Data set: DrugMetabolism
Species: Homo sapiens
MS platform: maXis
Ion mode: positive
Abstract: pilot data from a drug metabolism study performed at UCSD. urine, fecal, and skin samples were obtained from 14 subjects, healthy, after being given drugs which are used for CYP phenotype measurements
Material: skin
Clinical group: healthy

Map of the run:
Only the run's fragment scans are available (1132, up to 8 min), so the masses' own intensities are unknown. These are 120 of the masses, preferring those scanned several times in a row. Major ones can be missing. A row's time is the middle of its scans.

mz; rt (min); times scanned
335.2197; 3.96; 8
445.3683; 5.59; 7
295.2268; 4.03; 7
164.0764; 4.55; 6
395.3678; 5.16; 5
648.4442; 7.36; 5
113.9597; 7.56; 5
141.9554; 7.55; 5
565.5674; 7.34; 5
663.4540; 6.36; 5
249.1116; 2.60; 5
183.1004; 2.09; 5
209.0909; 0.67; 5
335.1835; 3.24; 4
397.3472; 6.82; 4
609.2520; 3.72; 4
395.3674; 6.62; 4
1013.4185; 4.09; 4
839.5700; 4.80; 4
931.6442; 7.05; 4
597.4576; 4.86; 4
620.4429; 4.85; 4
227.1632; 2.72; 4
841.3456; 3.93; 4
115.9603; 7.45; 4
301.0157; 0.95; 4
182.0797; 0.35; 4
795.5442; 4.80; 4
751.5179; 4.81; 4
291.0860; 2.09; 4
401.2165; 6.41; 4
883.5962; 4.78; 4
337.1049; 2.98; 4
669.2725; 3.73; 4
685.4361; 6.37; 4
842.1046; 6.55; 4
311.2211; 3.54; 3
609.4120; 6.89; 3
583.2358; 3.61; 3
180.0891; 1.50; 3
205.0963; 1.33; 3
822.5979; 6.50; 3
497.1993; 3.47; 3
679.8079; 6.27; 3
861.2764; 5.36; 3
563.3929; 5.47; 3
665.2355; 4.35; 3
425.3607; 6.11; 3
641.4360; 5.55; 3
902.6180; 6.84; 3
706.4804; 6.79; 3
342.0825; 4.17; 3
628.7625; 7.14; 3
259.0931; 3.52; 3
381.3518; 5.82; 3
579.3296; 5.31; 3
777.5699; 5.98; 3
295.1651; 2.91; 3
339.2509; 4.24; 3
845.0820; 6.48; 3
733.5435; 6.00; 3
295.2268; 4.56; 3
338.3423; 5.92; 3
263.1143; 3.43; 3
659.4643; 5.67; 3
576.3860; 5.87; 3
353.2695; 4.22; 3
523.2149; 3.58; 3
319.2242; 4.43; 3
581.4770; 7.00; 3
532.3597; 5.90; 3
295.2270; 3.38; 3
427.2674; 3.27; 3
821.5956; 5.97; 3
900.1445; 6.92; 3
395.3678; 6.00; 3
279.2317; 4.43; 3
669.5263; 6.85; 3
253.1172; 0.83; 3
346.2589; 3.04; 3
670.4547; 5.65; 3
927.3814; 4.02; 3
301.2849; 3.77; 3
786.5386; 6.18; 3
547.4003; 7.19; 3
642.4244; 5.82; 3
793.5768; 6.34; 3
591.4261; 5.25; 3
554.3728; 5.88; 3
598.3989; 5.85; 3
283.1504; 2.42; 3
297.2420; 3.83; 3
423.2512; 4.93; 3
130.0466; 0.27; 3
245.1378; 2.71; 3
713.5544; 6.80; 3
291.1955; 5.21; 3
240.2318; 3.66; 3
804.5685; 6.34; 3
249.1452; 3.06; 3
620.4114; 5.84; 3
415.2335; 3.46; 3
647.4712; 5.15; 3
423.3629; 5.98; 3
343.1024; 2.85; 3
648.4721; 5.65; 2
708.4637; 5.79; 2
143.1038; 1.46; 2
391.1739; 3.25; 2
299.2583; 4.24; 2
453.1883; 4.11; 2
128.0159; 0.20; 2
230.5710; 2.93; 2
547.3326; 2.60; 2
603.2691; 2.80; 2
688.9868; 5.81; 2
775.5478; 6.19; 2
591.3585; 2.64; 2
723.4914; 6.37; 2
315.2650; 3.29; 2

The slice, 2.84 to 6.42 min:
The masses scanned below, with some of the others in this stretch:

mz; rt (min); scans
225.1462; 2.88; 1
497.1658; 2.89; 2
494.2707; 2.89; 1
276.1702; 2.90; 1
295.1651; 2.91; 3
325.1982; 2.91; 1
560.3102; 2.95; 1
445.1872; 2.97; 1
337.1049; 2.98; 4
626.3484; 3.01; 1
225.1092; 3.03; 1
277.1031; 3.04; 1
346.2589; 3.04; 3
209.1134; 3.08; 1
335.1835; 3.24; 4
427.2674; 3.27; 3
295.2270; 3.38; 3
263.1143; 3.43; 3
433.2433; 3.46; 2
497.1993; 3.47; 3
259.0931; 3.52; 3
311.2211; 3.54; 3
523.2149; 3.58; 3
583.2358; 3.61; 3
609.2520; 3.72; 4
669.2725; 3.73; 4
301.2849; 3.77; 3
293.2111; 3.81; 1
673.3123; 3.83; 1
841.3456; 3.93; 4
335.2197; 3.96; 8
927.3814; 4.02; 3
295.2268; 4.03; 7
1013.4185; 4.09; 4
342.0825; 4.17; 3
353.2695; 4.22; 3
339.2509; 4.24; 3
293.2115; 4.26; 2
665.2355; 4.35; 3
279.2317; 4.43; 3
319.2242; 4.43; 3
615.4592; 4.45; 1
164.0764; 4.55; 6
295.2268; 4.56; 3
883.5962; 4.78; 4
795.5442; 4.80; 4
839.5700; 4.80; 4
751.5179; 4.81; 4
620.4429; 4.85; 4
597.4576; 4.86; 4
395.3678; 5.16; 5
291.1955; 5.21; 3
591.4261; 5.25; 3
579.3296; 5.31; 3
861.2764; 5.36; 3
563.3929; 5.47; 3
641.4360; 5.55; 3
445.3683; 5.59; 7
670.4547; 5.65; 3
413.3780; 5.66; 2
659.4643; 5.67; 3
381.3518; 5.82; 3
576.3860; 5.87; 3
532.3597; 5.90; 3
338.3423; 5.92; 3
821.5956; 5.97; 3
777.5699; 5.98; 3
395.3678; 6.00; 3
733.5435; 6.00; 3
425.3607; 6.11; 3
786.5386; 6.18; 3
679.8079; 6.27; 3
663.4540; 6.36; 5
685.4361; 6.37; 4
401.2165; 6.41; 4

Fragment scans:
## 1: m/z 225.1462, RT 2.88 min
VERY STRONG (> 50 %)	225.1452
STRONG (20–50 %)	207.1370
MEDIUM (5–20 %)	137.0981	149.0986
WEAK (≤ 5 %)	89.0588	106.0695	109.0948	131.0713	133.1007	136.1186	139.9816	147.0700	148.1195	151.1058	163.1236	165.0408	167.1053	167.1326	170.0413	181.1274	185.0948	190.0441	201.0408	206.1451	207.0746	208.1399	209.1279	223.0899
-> The ion is C13H21O3+. A better scan would help confirm this.

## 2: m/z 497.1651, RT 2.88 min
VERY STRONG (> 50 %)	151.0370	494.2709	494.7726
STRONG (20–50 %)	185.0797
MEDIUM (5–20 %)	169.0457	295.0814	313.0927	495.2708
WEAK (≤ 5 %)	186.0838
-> Ion formula probably C23H29O12+. Much of the strong signal is not assigned to this ion.

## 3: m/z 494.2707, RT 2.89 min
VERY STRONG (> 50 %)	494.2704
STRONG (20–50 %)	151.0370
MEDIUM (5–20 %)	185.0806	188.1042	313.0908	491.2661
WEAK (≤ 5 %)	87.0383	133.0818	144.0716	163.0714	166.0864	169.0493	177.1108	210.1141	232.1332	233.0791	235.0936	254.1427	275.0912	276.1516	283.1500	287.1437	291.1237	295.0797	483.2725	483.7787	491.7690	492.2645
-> Ion formula probably C26H40NO8+. This ion alone may not settle the call.
Fragment ions:
  151.0370 C8H7O3+
  166.0864 C9H12NO2+
  169.0493 C8H9O4+
  177.1108 C8H17O4+
  185.0806 C9H13O4+
  232.1332 C14H18NO2+
  233.0791 C13H13O4+
  235.0936 C13H15O4+
  275.0912 C15H15O5+
  283.1500 C15H23O5+
  291.1237 C16H19O5+
  295.0797 C14H15O7+
  313.0908 C14H17O8+
  494.2704 C26H40NO8+ (precursor)

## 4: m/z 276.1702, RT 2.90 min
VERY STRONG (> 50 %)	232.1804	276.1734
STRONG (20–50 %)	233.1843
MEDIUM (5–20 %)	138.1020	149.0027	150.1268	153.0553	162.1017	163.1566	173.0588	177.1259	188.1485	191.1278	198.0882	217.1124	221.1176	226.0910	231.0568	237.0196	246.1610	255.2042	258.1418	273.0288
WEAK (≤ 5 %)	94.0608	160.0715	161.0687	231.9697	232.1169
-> Neutral losses: CO2 to 232.1804. Ranked ion formulas (unconfirmed): C15H22N3O2+, score 0.14. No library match.

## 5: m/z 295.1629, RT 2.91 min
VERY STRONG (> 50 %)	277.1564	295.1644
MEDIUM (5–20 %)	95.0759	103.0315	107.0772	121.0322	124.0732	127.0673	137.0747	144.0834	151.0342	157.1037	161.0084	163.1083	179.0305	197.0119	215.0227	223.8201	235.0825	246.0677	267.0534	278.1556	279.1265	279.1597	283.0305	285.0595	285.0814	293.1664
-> Ion formula probably C15H23N2O4+. A better scan would help confirm this.

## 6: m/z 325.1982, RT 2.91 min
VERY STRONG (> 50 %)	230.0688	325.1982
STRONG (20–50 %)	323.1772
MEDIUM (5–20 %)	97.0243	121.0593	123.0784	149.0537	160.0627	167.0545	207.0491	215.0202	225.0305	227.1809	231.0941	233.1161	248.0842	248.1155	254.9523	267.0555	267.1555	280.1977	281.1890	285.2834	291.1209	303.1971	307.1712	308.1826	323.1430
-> Ion formula probably C16H30NaO5+. A better scan would help confirm this.

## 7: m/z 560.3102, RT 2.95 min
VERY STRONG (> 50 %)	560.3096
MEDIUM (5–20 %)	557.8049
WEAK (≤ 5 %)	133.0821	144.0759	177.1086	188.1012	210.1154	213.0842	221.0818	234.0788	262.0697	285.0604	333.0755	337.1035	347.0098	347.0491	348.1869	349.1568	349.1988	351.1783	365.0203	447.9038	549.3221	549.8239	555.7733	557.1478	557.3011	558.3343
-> Ion formula probably C27H46NO11+. A better scan would help confirm this.

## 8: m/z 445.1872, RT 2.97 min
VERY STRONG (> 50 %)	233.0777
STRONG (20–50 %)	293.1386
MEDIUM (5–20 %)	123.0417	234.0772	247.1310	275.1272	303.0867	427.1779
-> Ranked ion formulas (unconfirmed): C25H25N4O4+, score 0.29; C23H30N2O5P+, score 0.19. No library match.

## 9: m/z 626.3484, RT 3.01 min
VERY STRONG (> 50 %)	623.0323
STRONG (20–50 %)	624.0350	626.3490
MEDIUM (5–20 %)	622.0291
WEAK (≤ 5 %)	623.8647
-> Ion formula probably C32H52NO11+. A better scan would help confirm this. Much of the strong signal is not assigned to this ion.

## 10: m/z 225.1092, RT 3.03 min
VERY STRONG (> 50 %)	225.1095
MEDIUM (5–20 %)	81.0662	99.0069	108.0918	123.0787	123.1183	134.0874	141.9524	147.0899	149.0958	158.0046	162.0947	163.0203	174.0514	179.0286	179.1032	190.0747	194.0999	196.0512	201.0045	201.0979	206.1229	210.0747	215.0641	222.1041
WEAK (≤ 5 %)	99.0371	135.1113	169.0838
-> Ion formula probably C10H18NaO4+. This ion alone may not settle the call.

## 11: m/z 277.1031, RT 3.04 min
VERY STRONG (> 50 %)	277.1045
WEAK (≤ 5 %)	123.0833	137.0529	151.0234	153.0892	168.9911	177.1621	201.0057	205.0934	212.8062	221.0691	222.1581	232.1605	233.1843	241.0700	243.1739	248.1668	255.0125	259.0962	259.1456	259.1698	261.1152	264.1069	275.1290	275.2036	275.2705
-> The ion is C13H18NaO5+. This ion alone may not settle the call.

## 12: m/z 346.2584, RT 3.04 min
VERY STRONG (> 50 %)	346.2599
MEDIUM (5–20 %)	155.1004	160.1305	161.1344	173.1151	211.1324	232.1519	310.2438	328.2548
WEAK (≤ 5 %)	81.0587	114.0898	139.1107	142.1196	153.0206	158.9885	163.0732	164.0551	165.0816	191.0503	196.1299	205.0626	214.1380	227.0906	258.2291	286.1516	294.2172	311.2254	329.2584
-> The ion is C18H36NO5+. A better scan would help confirm this.

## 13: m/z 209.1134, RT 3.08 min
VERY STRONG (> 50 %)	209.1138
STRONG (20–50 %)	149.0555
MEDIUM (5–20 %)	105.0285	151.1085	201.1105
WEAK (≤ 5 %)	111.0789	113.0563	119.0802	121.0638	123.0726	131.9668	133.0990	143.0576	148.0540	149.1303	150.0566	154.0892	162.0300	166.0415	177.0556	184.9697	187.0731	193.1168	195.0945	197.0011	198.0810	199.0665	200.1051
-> Ion formula probably C10H18NaO3+. A better scan would help confirm this.

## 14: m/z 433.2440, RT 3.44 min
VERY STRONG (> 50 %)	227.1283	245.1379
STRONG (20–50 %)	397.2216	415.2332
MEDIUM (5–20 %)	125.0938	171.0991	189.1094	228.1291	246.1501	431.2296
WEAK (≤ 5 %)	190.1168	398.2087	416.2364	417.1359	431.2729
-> Ion formula probably C21H37O9+.
Fragment ions:
  125.0938 C8H13O+
  171.0991 C9H15O3+
  189.1094 C9H17O4+
  227.1283 C12H19O4+
  245.1379 C12H21O5+
  397.2216 C21H33O7+
  415.2332 C21H35O8+

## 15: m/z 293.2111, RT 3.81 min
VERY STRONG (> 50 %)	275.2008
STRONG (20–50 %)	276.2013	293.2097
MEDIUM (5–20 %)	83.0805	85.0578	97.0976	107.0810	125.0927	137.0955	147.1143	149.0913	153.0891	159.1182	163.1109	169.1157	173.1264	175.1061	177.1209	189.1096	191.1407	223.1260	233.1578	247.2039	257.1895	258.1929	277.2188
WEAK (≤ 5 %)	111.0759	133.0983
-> The ion is C18H29O3+.
Fragment ions:
  137.0955 C9H13O+
  153.0891 C9H13O2+
  163.1109 C11H15O+
  191.1407 C13H19O+
  247.2039 C17H27O+
  257.1895 C18H25O+
  275.2008 C18H27O2+
  293.2097 C18H29O3+ (precursor)

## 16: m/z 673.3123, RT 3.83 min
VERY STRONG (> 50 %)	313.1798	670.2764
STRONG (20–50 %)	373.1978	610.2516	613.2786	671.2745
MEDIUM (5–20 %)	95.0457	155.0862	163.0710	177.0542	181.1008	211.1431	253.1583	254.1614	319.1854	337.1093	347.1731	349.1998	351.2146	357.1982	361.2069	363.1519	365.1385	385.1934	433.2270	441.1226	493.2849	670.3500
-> Ion formula probably C32H49O15+. This ion alone may not settle the call.

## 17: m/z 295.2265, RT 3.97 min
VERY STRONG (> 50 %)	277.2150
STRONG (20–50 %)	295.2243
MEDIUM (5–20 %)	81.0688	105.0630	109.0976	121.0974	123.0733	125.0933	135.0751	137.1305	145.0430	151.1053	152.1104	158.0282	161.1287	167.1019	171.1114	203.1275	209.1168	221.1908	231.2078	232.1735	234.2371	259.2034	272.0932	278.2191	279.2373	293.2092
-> The ion is C18H31O3+.
Fragment ions:
  81.0688 C6H9+
  137.1305 C10H17+
  209.1168 C12H17O3+
  221.1908 C15H25O+
  231.2078 C17H27+
  259.2034 C18H27O+
  277.2150 C18H29O2+
  295.2243 C18H31O3+ (precursor)

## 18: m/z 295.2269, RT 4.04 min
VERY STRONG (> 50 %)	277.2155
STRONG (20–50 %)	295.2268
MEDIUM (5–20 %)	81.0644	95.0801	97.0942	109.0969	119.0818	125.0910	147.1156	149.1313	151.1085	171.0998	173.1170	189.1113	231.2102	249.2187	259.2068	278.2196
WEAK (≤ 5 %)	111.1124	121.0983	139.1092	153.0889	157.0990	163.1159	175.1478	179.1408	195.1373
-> The ion is C18H31O3+.
Fragment ions:
  147.1156 C11H15+
  149.1313 C11H17+
  153.0889 C9H13O2+
  157.0990 C12H13+
  171.0998 C9H15O3+
  173.1170 C9H17O3+
  175.1478 C13H19+
  179.1408 C12H19O+
  195.1373 C12H19O2+
  231.2102 C17H27+
  249.2187 C17H29O+
  259.2068 C18H27O+
  277.2155 C18H29O2+
  295.2268 C18H31O3+ (precursor)

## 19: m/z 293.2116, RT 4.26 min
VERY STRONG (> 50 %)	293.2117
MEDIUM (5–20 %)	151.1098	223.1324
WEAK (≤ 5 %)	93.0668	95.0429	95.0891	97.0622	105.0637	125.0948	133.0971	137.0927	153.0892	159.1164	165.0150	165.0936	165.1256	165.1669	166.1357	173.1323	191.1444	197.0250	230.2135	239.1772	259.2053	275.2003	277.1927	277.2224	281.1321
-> The ion is C18H29O3+.
Fragment ions:
  125.0948 C8H13O+
  151.1098 C10H15O+
  153.0892 C9H13O2+
  159.1164 C12H15+
  165.1256 C11H17O+
  173.1323 C13H17+
  223.1324 C13H19O3+
  239.1772 C18H23+
  275.2003 C18H27O2+
  293.2117 C18H29O3+ (precursor)

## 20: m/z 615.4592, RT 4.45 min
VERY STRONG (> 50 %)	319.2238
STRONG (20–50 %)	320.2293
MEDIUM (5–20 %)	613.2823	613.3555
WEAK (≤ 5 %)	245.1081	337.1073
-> The ion is C36H64NaO6+. A better scan would help confirm this.

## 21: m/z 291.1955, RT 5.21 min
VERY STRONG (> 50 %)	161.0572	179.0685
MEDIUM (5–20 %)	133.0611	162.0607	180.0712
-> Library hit: Octinoxate; C18H26O3; [M+H]+; c1(C=CC(=O)OCC(CC)CCCC)ccc(OC)cc1.
Fragment ions:
  179.0685 C10H11O3+ (piece *OC(=O)C=Cc1ccc(OC)cc1)

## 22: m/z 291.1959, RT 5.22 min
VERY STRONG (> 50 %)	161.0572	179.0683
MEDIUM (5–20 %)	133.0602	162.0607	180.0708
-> Level 2: Octinoxate | C18H26O3 | [M+H]+ | CCCCC(CC)COC(=O)C=Cc1ccc(OC)cc1 Isomers are not excluded.
Fragment ions:
  179.0683 C10H11O3+ (piece *OC(=O)C=Cc1ccc(OC)cc1)

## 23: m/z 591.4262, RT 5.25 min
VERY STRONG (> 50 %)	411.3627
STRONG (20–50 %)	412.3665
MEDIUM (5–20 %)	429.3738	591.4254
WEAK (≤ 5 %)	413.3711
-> C35H59O7+; most likely C35H58O7 as [M+H]+. No structure assigned.
Possible structures for C35H58O7 [M+H]+ (probability):
  CCC(CCC(C)C1CCC2C3C(=O)C=C4CC(OC5OC(CO)C(O)C(O)C5O)CCC4(C)C3CCC12C)C(C)C 47%
  something else 53%
Fragment ions:
  411.3627 C29H47O+
  429.3738 C29H49O2+
  591.4254 C35H59O7+ (precursor)

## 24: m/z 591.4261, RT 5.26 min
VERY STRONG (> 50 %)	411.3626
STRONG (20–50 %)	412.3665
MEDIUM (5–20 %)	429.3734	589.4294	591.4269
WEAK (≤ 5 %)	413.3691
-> C35H59O7+; most likely C35H58O7 as [M+H]+. No structure assigned.
Possible structures for C35H58O7 [M+H]+ (probability):
  CCC(CCC(C)C1CCC2C3C(=O)C=C4CC(OC5OC(CO)C(O)C(O)C5O)CCC4(C)C3CCC12C)C(C)C 47%
  something else 53%
Fragment ions:
  411.3626 C29H47O+
  429.3734 C29H49O2+
  591.4269 C35H59O7+ (precursor)

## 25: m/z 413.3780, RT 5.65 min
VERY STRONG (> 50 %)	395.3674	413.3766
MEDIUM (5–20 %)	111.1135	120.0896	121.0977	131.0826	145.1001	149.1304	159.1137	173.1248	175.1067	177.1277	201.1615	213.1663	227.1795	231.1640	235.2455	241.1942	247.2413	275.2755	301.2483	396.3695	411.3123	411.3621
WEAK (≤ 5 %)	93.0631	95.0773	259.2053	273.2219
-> The ion is C29H49O+.
Possible structures for C29H48O [M+H]+ (probability):
  4,4-dimethyl-8,14-cholestadien-3beta-ol, CC(C)CCCC(C)C1CC=C2C3=C(CCC21C)C1(C)CCC(O)C(C)(C)C1CC3 14%
  4,4-dimethyl-5alpha-cholesta-8,24-dien-3beta-ol, CC(C)=CCCC(C)C1CCC2C3=C(CCC21C)C1(C)CCC(O)C(C)(C)C1CC3 9%
  something else 77%
Fragment ions:
  145.1001 C11H13+
  149.1304 C11H17+
  177.1277 C12H17O+
  201.1615 C15H21+
  227.1795 C17H23+
  241.1942 C18H25+
  247.2413 C18H31+
  259.2053 C18H27O+
  273.2219 C19H29O+
  301.2483 C21H33O+
  395.3674 C29H47+
  413.3766 C29H49O+ (precursor)

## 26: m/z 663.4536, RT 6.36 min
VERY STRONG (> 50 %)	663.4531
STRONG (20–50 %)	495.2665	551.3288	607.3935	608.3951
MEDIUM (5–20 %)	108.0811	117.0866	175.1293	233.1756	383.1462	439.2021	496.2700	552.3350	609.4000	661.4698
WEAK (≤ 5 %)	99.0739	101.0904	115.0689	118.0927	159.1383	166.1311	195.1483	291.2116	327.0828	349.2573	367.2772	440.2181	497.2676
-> Tentative: Tris(2,4-di-tert-butylphenyl)phosphate (C42H63O4P, [M+H]+), CC(C)(C)c1ccc(OP(=O)(Oc2ccc(C(C)(C)C)cc2C(C)(C)C)Oc2ccc(C(C)(C)C)cc2C(C)(C)C)c(C(C)(C)C)c1, or a close isomer.
Fragment ions:
  439.2021 C26H32O4P+
  495.2665 C30H40O4P+
  551.3288 C34H48O4P+
  607.3935 C38H56O4P+
  663.4531 C42H64O4P+ (precursor)

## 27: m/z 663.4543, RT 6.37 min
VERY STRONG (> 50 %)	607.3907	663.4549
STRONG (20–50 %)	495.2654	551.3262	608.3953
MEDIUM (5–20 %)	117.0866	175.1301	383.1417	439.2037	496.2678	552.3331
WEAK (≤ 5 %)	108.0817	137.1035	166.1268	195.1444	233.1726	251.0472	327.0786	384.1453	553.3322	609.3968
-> Level 2: Tris(2,4-di-tert-butylphenyl)phosphate | C42H63O4P | [M+H]+ | CC(C)(C)c1ccc(OP(=O)(Oc2ccc(C(C)(C)C)cc2C(C)(C)C)Oc2ccc(C(C)(C)C)cc2C(C)(C)C)c(C(C)(C)C)c1.
Fragment ions:
  383.1417 C22H24O4P+
  439.2037 C26H32O4P+
  495.2654 C30H40O4P+
  551.3262 C34H48O4P+
  607.3907 C38H56O4P+
  663.4549 C42H64O4P+ (precursor)

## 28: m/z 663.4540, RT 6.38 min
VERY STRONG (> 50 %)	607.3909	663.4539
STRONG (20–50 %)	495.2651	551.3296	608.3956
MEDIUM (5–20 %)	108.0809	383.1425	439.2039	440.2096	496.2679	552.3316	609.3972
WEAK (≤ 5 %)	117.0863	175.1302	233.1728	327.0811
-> Level 2: Tris(2,4-di-tert-butylphenyl)phosphate | C42H63O4P | [M+H]+ | CC(C)(C)c1ccc(OP(=O)(Oc2ccc(C(C)(C)C)cc2C(C)(C)C)Oc2ccc(C(C)(C)C)cc2C(C)(C)C)c(C(C)(C)C)c1.
Fragment ions:
  383.1425 C22H24O4P+
  439.2039 C26H32O4P+
  495.2651 C30H40O4P+
  551.3296 C34H48O4P+
  607.3909 C38H56O4P+
  663.4539 C42H64O4P+ (precursor)

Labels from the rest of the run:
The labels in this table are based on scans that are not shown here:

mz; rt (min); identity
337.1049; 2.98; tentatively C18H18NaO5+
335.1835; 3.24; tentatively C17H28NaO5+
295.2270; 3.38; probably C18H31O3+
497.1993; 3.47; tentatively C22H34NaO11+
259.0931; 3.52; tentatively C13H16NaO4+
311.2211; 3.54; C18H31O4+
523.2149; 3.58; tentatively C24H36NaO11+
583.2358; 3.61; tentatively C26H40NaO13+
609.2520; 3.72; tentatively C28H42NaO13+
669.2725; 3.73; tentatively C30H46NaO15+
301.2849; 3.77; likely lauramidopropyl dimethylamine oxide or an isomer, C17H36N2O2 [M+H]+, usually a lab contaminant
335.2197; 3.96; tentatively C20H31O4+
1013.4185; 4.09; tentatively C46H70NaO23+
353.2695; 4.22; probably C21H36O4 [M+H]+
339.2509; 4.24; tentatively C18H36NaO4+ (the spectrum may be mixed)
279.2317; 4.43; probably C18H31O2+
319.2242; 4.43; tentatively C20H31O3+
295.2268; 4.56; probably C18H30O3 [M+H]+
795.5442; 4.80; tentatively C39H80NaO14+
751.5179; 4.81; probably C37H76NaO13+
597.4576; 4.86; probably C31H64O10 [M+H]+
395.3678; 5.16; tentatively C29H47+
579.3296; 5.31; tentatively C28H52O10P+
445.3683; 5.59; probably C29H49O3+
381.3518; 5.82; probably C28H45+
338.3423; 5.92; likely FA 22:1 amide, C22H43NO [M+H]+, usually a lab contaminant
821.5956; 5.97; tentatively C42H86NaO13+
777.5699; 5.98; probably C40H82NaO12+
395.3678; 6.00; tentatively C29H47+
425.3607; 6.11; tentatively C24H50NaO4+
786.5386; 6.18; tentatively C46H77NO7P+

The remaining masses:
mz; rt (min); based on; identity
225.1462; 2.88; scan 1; probably C13H21O3+
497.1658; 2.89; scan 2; tentatively C23H29O12+ (the spectrum may be mixed)
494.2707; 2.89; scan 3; tentatively C26H40NO8+
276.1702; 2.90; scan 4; no label
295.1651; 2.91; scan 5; tentatively C15H23N2O4+
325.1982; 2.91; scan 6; tentatively C16H30NaO5+
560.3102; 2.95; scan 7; tentatively C27H46NO11+, in a PEG-type series, so probably a contaminant
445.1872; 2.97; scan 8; no label
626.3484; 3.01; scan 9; tentatively C32H52NO11+ (the spectrum may be mixed), in a PEG-type series, so probably a contaminant
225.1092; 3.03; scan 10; tentatively C10H18NaO4+
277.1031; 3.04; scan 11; probably C13H18NaO5+
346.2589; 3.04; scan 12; probably C18H36NO5+
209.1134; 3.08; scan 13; tentatively C10H18NaO3+
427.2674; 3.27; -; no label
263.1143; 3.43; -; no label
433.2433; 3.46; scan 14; tentatively C21H37O9+
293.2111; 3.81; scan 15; C18H29O3+
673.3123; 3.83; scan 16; tentatively C32H49O15+
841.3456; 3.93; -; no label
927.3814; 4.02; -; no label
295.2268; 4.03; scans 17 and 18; C18H31O3+
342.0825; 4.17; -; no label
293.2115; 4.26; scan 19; C18H29O3+
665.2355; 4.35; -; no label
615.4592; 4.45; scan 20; probably C36H64NaO6+
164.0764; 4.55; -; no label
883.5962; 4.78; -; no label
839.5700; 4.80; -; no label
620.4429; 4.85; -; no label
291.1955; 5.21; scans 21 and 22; putatively Octinoxate, C18H26O3 [M+H]+, usually a lab contaminant
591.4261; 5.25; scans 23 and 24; probably C35H58O7 [M+H]+
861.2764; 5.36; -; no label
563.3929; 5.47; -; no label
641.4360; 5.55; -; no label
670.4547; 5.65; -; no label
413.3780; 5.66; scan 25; C29H49O+
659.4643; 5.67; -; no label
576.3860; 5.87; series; likely an ethoxylated polymer, in a series with steps of C2H4O
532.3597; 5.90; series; likely an ethoxylated polymer, in a series with steps of C2H4O
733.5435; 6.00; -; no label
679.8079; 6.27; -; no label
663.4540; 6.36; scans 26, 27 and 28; putatively Tris(2,4-di-tert-butylphenyl)phosphate, C42H63O4P [M+H]+, usually a lab contaminant
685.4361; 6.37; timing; probably [M+Na]+ of the molecule that gives 663.4540 (putatively Tris(2,4-di-tert-butylphenyl)phosphate), usually a lab contaminant
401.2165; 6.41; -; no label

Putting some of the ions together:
- At 6.36 min, 2 masses probably come from one molecule, putatively Tris(2,4-di-tert-butylphenyl)phosphate (C42H63O4P), usually a lab contaminant: 663.4540 [M+H]+ and 685.4361 [M+Na]+.